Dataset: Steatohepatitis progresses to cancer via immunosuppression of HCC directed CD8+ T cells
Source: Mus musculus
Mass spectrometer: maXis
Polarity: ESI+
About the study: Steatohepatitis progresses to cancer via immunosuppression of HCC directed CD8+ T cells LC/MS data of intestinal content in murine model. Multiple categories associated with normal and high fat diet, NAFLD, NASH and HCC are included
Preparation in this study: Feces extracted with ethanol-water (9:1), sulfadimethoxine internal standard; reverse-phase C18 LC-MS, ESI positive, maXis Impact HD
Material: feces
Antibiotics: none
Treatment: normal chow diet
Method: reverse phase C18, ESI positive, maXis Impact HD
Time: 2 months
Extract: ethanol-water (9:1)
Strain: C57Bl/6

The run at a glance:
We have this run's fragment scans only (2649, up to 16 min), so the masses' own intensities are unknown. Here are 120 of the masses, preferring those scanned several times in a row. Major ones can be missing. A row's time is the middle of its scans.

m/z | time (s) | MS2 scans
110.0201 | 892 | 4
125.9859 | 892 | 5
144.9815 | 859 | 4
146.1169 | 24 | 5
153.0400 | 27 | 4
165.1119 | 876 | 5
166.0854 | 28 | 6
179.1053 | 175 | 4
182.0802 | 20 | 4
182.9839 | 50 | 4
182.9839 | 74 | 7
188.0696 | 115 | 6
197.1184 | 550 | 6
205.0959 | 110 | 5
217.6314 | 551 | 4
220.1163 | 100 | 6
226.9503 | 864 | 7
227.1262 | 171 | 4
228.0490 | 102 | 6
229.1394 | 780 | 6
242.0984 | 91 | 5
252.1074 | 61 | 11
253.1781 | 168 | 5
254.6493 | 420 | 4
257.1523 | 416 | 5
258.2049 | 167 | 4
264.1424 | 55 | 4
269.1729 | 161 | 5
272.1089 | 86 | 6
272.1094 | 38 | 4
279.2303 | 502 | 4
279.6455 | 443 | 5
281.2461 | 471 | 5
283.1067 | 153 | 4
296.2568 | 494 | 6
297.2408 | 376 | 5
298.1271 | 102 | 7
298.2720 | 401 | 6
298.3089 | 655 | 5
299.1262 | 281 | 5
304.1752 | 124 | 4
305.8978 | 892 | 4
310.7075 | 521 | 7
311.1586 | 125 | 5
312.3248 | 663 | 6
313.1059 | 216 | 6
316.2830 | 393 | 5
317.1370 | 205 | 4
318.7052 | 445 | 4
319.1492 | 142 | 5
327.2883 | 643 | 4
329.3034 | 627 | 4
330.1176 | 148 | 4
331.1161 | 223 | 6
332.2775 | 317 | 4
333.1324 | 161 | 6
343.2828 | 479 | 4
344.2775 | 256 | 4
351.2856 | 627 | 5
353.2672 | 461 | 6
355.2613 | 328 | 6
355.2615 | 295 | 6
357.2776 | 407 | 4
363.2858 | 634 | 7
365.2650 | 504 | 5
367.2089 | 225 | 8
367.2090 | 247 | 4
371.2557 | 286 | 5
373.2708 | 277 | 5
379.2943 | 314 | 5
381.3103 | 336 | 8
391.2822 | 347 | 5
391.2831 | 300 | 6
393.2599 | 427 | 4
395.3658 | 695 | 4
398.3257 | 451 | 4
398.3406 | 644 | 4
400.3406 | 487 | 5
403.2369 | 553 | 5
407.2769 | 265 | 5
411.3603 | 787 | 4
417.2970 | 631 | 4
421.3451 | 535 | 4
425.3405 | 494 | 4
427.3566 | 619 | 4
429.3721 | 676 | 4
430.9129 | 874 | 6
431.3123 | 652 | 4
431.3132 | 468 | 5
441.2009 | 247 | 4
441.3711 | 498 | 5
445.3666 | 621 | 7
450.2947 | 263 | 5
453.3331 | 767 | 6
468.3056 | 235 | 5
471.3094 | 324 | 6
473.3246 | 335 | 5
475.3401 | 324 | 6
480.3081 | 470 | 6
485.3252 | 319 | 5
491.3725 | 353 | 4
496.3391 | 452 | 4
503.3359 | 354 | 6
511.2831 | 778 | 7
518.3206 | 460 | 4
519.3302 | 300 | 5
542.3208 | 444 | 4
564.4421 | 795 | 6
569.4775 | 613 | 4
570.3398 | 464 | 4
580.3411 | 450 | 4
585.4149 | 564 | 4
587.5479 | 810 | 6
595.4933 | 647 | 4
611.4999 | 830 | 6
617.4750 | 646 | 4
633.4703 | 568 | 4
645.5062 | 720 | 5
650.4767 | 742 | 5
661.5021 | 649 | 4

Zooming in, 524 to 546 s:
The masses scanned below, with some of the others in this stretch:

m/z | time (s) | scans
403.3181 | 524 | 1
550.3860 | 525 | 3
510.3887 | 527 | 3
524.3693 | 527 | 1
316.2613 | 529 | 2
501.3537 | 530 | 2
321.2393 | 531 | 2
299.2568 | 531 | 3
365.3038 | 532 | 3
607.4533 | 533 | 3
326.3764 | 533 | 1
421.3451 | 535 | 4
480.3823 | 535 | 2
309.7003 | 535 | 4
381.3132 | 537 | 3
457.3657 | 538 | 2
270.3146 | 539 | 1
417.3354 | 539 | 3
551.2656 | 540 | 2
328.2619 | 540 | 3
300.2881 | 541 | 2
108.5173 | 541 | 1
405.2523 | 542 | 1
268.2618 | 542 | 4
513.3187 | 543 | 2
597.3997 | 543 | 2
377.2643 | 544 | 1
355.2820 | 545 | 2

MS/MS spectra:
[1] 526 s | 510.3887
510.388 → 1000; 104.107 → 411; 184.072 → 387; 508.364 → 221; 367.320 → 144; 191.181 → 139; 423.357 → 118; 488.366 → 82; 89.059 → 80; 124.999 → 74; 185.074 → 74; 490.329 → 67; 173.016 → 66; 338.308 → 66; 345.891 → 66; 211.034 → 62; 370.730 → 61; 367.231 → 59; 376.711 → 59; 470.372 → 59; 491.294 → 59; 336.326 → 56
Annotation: Ion C26H57NO6P+, likely [M+H]+ of C26H56NO6P; structure open.

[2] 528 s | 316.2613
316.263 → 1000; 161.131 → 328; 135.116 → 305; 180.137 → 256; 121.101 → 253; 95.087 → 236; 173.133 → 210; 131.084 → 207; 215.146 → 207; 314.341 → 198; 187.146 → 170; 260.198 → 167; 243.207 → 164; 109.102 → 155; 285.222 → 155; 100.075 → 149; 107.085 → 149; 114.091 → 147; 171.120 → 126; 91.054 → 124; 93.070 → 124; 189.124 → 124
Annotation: Ion formula probably C21H34NO+. A better scan would help confirm this.
Peak formulas, by exact mass: 91.054 C7H7+; 93.070 C7H9+; 100.075 C5H10NO+; 107.085 C8H11+; 109.102 C8H13+; 114.091 C6H12NO+; 121.101 C9H13+; 131.084 C10H11+; 135.116 C10H15+; 161.131 C12H17+; 173.133 C13H17+; 180.137 C11H18NO+; 187.146 C14H19+; 243.207 C18H27+ (loss of C3H7NO); 260.198 C17H26NO+ (loss of C4H8); 285.222 C20H29O+ (loss of CH5N); 316.263 C21H34NO+ (precursor)

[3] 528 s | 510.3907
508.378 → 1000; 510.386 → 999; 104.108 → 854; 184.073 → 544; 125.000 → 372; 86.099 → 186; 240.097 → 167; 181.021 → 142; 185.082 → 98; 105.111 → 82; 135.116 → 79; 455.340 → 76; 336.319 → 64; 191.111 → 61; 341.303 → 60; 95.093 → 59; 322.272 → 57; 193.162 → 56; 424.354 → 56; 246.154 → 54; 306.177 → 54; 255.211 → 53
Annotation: Ion formula C26H57NO6P+; adduct and structure open. Class: Glycerophospholipids.
Peak formulas, by exact mass: 104.108 C5H14NO+; 125.000 C2H6O4P+; 135.116 C10H15+; 184.073 C5H15NO4P+; 240.097 C8H19NO5P+; 255.211 C19H27+; 341.303 C21H41O3+; 424.354 C22H51NO4P+ (loss of C4H6O2); 510.386 C26H57NO6P+ (precursor)

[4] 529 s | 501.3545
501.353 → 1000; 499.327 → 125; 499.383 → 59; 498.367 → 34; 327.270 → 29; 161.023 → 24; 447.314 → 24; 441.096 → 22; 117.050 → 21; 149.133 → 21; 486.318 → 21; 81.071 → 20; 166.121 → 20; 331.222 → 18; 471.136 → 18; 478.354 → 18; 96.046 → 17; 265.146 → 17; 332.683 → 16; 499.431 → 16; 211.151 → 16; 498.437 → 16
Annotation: Ion formula probably C29H50NaO5+. This ion alone may not settle the call.

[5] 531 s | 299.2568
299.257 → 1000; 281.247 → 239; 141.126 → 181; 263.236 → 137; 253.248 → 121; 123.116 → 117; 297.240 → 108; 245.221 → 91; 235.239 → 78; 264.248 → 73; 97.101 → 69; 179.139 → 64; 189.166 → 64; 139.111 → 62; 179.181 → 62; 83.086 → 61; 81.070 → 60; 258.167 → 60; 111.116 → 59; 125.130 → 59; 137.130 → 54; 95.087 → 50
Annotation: Candidate ion formulas, none certain: C18H35O3+, score 0.91. Assuming C18H35O3+: assigned product ions: 281.247 C18H33O2+, 263.236 C18H31O+, 235.239 C17H31+, 141.126 C9H17O+, 139.111 C9H15O+, 123.116 C9H15+, 111.116 C8H15+, 97.101 C7H13+, 83.086 C6H11+, 81.070 C6H9+. Losses from the precursor: H2O to 281.247, 2 H2O to 263.236, CH2O2 + H2O to 235.239.

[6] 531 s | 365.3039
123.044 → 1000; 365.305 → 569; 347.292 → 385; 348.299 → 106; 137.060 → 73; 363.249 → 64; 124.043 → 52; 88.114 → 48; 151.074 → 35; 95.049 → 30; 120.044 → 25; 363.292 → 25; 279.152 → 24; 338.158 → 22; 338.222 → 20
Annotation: Ion C23H41O3+, likely [M+H]+ of C23H40O3; structure open.
Peak formulas, by exact mass: 123.044 C7H7O2+; 137.060 C8H9O2+; 347.292 C23H39O2+ (loss of H2O); 365.305 C23H41O3+ (precursor)
Ranked candidates for C23H40O3 [M+H]+: 5-[(2R)-2-hydroxyheptadecyl]benzene-1,3-diol, CCCCCCCCCCCCCCCC(O)Cc1cc(O)cc(O)c1 0.04; Hansfordiol A, CC(O)CCCCCCCCCCCCCCCc1cc(O)cc(O)c1 0.03; Hansfordiol C, CCC(O)CCCCCCCCCCCCCCc1cc(O)cc(O)c1 0.03; something else 0.90

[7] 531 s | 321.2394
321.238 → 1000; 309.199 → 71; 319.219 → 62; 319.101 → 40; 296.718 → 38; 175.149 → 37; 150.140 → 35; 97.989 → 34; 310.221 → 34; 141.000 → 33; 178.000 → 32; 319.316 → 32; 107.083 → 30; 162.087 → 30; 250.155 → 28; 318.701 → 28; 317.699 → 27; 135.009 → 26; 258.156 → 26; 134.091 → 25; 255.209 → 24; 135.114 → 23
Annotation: Ion formula probably C20H33O3+. A better scan would help confirm this.

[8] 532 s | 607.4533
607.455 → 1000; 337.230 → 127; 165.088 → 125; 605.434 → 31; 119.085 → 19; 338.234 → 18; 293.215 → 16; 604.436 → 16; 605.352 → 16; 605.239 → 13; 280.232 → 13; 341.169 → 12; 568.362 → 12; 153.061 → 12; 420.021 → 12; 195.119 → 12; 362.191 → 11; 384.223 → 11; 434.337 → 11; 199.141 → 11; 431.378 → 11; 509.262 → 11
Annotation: Ion formula probably C36H63O7+. A better scan would help confirm this.

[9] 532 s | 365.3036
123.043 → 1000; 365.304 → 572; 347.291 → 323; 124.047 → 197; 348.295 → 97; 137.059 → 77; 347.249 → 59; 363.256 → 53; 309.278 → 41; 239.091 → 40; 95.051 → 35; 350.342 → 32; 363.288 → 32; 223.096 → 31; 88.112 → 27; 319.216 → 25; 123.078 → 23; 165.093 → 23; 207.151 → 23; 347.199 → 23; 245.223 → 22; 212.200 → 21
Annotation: Ion C23H41O3+, likely [M+H]+ of C23H40O3; structure open.
Peak formulas, by exact mass: 123.043 C7H7O2+; 137.059 C8H9O2+; 309.278 C20H37O2+ (loss of C3H4O); 347.291 C23H39O2+ (loss of H2O); 365.304 C23H41O3+ (precursor)
Ranked candidates for C23H40O3 [M+H]+: 5-[(2R)-2-hydroxyheptadecyl]benzene-1,3-diol, CCCCCCCCCCCCCCCC(O)Cc1cc(O)cc(O)c1 0.04; Hansfordiol A, CC(O)CCCCCCCCCCCCCCCc1cc(O)cc(O)c1 0.03; Hansfordiol C, CCC(O)CCCCCCCCCCCCCCc1cc(O)cc(O)c1 0.03; something else 0.90

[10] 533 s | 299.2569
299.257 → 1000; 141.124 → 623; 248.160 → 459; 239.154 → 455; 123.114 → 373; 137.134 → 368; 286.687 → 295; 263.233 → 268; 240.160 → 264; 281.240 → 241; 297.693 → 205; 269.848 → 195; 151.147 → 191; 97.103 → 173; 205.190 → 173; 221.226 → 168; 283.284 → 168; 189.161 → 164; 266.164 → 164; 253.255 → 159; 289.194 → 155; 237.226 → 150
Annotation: Ion formula probably C18H35O3+. Much of the strong signal is not assigned to this ion.

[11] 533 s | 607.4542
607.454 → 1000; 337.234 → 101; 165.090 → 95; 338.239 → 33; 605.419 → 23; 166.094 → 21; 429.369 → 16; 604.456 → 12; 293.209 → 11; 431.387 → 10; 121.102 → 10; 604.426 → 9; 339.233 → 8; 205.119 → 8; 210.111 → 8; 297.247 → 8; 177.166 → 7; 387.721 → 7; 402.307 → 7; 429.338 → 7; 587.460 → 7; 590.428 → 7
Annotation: Ion formula probably C36H63O7+. A better scan would help confirm this.
Peak formulas, by exact mass: 121.102 C9H13+; 165.090 C10H13O2+; 293.209 C18H29O3+; 337.234 C20H33O4+; 429.338 C28H45O3+; 429.369 C29H49O2+; 431.387 C29H51O2+; 607.454 C36H63O7+ (precursor)

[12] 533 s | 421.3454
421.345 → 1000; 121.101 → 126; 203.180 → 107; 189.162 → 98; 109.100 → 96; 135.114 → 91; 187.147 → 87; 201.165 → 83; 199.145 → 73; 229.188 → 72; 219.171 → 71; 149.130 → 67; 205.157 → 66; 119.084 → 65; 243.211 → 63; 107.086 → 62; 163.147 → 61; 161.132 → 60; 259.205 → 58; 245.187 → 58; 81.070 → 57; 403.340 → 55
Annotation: Ion formula probably C30H45O+.
Peak formulas, by exact mass: 81.070 C6H9+; 107.086 C8H11+; 109.100 C8H13+; 119.084 C9H11+; 121.101 C9H13+; 149.130 C11H17+; 161.132 C12H17+; 163.147 C12H19+; 187.147 C14H19+; 189.162 C14H21+; 199.145 C15H19+; 201.165 C15H21+; 203.180 C15H23+; 205.157 C14H21O+; 219.171 C15H23O+; 243.211 C18H27+; 245.187 C17H25O+; 259.205 C18H27O+; 421.345 C30H45O+ (precursor)

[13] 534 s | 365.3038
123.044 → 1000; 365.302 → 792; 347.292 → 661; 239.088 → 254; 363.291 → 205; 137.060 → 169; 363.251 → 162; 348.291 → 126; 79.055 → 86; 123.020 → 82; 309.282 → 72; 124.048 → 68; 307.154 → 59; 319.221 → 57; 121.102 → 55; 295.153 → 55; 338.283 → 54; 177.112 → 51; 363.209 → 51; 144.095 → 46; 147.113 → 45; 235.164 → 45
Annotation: Ion C23H41O3+, likely [M+H]+ of C23H40O3; structure open.
Peak formulas, by exact mass: 79.055 C6H7+; 121.102 C9H13+; 123.044 C7H7O2+; 137.060 C8H9O2+; 347.292 C23H39O2+ (loss of H2O); 365.302 C23H41O3+ (precursor)

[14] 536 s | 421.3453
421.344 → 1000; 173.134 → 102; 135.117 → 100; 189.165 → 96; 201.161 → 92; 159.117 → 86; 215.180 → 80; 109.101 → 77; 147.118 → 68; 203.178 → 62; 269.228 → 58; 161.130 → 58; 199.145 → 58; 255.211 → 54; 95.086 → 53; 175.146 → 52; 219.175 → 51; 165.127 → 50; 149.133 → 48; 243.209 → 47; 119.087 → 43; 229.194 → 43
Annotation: Ion formula C30H45O+; adduct and structure open.
Peak formulas, by exact mass: 95.086 C7H11+; 109.101 C8H13+; 135.117 C10H15+; 149.133 C11H17+; 159.117 C12H15+; 165.127 C11H17O+; 175.146 C13H19+; 199.145 C15H19+; 201.161 C15H21+; 203.178 C15H23+; 215.180 C16H23+; 219.175 C15H23O+; 229.194 C17H25+; 243.209 C18H27+; 255.211 C19H27+; 269.228 C20H29+; 421.344 C30H45O+ (precursor)

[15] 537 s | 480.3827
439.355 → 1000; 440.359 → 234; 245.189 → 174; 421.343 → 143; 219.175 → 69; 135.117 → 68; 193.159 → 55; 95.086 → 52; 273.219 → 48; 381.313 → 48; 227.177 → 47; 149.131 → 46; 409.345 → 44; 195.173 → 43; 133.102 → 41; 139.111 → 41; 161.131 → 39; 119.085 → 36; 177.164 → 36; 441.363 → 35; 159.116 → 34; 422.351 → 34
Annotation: Candidate ion formulas, none certain: C32H50NO2+, score 0.73. Assuming C32H50NO2+: peaks explained: 439.355 C30H47O2+, 421.343 C30H45O+, 409.345 C29H45O+, 381.313 C27H41O+, 273.219 C19H29O+, 245.189 C17H25O+, 227.177 C17H23+, 219.175 C15H23O+, 195.173 C13H23O+, 193.159 C13H21O+, 149.131 C11H17+, 139.111 C9H15O+, 135.117 C10H15+, 133.102 C10H13+, 95.086 C7H11+.

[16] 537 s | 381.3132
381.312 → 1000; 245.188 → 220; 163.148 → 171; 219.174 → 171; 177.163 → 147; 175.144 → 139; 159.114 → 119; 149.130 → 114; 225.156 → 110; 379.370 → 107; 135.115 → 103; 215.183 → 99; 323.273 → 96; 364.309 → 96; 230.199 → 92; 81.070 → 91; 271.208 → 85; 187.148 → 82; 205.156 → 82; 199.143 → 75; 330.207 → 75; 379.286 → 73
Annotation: Ion formula probably C27H41O+. A better scan would help confirm this.

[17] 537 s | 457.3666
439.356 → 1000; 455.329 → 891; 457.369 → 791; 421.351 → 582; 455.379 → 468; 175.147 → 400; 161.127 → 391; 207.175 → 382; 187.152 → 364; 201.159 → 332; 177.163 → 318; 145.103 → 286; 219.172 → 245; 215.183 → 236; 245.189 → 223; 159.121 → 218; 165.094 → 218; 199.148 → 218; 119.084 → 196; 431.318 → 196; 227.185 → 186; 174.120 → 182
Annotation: Ion formula C30H49O3+; adduct and structure open.

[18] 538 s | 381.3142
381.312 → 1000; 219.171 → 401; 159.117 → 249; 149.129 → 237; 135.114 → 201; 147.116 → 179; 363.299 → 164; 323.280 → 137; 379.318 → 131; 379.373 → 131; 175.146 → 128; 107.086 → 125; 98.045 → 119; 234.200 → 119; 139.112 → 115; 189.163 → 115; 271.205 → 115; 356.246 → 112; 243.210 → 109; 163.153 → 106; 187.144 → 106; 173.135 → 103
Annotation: Ion formula probably C27H41O+.

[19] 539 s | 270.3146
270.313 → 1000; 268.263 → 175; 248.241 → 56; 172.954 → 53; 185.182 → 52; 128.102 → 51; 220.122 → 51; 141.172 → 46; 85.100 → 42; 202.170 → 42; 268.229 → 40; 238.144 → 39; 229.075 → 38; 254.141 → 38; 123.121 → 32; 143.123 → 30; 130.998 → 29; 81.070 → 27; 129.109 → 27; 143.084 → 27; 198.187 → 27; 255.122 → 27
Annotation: Ion formula probably C18H40N+.

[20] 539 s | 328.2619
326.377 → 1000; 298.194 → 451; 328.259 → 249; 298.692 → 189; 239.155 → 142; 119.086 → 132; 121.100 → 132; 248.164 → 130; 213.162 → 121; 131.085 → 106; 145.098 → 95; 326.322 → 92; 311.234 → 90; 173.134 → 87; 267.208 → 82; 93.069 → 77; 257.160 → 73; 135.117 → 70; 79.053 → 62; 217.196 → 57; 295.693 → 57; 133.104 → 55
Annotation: By mass alone: 135.117 C10H15+, 131.085 C10H11+, 119.086 C9H11+.

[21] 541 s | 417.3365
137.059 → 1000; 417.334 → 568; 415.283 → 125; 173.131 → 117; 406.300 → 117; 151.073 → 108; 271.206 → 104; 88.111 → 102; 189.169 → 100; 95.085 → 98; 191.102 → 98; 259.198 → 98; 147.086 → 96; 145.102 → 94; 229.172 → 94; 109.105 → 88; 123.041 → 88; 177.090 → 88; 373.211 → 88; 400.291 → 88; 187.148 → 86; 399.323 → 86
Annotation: Ion formula probably C27H45O3+.
Peak formulas, by exact mass: 95.085 C7H11+; 137.059 C8H9O2+; 145.102 C11H13+; 151.073 C9H11O2+; 173.131 C13H17+; 177.090 C11H13O2+; 187.148 C14H19+; 271.206 C19H27O+; 399.323 C27H43O2+ (loss of H2O); 417.334 C27H45O3+ (precursor)
Ranked candidates for C27H44O3 [M+H]+: Secalciferol, C=C1CCC(O)CC1=CC=C1CCCC2(C)C1CCC2C(C)CCC(O)C(C)(C)O 0.24; something else 0.76

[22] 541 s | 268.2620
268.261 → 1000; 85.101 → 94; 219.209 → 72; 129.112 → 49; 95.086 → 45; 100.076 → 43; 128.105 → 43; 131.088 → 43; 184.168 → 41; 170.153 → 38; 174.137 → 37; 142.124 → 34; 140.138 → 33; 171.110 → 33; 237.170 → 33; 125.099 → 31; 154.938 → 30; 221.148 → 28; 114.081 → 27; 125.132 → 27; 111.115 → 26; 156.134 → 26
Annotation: Ion formula probably C17H34NO+.

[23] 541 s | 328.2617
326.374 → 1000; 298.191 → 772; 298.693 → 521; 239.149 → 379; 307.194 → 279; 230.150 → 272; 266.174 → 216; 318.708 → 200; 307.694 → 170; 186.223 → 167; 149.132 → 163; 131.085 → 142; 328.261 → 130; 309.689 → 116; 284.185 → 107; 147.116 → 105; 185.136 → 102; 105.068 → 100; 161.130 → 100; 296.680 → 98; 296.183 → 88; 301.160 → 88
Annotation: By mass alone: 149.132 C11H17+, 131.085 C10H11+.

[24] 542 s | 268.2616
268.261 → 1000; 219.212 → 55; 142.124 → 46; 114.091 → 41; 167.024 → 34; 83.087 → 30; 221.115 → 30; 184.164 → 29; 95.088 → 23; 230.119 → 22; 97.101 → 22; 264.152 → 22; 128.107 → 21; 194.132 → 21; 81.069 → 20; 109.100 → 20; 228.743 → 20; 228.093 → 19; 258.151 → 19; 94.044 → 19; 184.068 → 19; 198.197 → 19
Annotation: Ion formula probably C17H34NO+.

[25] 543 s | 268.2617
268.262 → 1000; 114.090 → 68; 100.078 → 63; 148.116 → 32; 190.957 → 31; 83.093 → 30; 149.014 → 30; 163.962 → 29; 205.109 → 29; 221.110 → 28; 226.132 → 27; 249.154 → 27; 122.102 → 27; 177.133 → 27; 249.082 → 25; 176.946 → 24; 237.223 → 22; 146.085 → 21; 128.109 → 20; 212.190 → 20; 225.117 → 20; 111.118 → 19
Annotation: Ion formula probably C17H34NO+. A better scan would help confirm this.

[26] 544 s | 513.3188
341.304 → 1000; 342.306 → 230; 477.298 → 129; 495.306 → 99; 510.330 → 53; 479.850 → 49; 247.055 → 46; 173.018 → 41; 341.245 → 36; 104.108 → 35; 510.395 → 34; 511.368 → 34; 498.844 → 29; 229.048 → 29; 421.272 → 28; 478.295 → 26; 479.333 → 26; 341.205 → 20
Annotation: Likely the lipid LPG 18:0 (C24H49O9P, [M+H]+).
Peak formulas, by exact mass: 341.304 C21H41O3+; 477.298 C24H46O7P+ (loss of 2 H2O); 495.306 C24H48O8P+ (loss of H2O)

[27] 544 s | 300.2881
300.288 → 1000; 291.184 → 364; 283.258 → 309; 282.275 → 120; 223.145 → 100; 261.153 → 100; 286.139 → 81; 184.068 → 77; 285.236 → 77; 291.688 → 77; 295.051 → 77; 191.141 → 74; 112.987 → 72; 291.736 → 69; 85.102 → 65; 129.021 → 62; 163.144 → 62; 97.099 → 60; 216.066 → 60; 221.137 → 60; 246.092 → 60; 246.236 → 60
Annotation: Ion formula probably C18H38NO2+.

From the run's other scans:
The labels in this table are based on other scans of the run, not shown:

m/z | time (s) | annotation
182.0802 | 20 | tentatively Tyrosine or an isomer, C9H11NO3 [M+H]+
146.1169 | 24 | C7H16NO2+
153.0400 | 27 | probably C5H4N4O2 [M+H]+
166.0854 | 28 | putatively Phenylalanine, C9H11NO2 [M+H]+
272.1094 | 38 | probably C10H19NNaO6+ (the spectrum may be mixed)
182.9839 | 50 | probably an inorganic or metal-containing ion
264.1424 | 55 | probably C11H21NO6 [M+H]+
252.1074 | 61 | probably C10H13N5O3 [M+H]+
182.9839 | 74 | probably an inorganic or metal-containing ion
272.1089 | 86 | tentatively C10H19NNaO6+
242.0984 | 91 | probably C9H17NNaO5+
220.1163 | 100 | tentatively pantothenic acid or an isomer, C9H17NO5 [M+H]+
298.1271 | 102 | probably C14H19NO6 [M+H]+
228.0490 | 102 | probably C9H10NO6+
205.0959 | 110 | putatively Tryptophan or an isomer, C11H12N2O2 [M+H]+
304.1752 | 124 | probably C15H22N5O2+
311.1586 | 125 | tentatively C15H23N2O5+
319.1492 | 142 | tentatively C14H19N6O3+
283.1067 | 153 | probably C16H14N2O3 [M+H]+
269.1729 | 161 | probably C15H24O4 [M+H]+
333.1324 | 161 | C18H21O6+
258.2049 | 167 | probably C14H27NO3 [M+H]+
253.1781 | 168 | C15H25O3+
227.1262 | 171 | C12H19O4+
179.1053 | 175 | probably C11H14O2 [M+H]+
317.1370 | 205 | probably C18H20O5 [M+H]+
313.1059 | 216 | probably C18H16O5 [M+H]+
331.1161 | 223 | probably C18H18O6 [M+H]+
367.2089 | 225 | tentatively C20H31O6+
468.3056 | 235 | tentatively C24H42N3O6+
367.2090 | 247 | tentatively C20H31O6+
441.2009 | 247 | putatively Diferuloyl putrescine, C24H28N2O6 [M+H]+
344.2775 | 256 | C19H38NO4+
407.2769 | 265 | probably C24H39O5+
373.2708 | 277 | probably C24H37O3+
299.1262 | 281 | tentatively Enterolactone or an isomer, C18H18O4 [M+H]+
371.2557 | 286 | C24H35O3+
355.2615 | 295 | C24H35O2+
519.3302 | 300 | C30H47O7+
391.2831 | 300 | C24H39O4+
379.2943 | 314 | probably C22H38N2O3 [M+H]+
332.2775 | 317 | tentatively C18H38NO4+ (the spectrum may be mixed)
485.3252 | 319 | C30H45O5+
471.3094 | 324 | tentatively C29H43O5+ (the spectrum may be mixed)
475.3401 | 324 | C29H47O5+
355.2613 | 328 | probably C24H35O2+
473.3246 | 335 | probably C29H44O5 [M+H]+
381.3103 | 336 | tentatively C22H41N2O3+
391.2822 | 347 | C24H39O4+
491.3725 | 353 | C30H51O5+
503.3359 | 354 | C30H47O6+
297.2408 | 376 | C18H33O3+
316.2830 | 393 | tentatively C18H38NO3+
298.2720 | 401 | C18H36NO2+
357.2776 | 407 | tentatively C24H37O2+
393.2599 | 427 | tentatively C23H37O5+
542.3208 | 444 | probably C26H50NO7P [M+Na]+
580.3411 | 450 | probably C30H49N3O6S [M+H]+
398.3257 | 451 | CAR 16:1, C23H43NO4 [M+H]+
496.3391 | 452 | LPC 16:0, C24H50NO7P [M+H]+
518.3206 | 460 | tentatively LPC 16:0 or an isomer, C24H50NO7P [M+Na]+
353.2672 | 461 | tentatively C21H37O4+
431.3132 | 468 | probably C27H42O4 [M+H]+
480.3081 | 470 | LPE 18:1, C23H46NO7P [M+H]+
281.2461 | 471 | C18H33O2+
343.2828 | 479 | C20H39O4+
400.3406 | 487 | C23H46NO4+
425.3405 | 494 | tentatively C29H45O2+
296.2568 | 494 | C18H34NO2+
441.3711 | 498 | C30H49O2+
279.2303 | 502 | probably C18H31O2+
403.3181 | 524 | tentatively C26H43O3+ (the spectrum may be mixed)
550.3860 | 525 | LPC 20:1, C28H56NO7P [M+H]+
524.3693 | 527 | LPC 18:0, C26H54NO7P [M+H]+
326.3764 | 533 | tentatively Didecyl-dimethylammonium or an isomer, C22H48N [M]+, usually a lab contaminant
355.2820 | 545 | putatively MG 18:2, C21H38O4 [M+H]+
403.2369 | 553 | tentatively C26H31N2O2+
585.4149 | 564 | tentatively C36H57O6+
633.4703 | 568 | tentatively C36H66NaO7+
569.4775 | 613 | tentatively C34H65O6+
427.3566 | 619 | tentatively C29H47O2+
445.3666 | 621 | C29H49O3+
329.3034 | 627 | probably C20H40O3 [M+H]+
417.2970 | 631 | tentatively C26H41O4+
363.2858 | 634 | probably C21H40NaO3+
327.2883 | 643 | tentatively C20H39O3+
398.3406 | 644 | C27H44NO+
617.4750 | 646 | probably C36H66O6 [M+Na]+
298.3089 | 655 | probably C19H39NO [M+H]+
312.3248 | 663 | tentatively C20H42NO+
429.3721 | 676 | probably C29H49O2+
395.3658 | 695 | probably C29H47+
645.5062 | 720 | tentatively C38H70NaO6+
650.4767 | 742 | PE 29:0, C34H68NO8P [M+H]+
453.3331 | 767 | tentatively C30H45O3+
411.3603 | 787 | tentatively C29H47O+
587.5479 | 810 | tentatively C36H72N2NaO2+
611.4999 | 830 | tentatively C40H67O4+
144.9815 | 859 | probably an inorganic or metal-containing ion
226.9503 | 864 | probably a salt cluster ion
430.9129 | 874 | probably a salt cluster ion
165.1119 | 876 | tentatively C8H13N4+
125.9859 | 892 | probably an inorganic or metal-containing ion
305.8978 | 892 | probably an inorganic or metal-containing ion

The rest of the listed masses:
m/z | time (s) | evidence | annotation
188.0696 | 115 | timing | probably [M+H-NH3]+ of the molecule that gives 205.0959 (putatively Tryptophan or an isomer)
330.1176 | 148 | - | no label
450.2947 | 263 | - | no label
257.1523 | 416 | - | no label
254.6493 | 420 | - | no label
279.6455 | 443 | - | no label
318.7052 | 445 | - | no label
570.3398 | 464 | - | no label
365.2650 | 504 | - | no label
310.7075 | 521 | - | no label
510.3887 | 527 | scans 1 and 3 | probably C26H56NO6P [M+H]+
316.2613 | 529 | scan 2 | tentatively C21H34NO+
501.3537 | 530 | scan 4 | tentatively C29H50NaO5+
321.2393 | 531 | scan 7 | tentatively C20H33O3+
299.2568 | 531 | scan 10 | tentatively C18H35O3+ (the spectrum may be mixed)
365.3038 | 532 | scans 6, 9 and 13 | probably C23H40O3 [M+H]+
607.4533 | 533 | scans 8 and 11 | tentatively C36H63O7+
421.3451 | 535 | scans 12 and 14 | tentatively C30H45O+
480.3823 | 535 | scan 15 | no label
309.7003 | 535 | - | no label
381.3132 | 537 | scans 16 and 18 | tentatively C27H41O+
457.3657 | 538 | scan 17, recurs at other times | probably C30H49O3+ (perhaps background, or a peak's tail)
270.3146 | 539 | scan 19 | tentatively C18H40N+
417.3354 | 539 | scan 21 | tentatively C27H45O3+
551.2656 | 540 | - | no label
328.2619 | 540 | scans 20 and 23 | no label
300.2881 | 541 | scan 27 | tentatively C18H38NO2+
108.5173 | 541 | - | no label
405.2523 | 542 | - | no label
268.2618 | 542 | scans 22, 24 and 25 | tentatively C17H34NO+
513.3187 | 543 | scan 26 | likely LPG 18:0, C24H49O9P [M+H]+
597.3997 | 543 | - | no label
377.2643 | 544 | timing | probably [M+Na]+ of the molecule that gives 355.2820 (putatively MG 18:2)
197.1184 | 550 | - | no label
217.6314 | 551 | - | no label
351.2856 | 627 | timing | probably [M+Na]+ of the molecule that gives 329.3034 (C20H40O3)
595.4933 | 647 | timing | probably [M+H]+ of the molecule that gives 617.4750 (C36H66O6)
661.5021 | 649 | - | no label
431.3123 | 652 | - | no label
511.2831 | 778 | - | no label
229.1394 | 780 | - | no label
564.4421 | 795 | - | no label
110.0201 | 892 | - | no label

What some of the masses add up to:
- At 110 s, 2 masses probably come from one molecule, putatively Tryptophan or an isomer (C11H12N2O2): 205.0959 [M+H]+ and 188.0696 [M+H-NH3]+.
- At 545 s, 2 masses probably come from one molecule, putatively MG 18:2 (C21H38O4): 355.2820 [M+H]+ and 377.2643 [M+Na]+.
- At 627 s, 2 masses probably come from one molecule, C20H40O3: 329.3034 [M+H]+ and 351.2856 [M+Na]+.
- At 646 s, 2 masses probably come from one molecule, C36H66O6: 617.4750 [M+Na]+ and 595.4933 [M+H]+.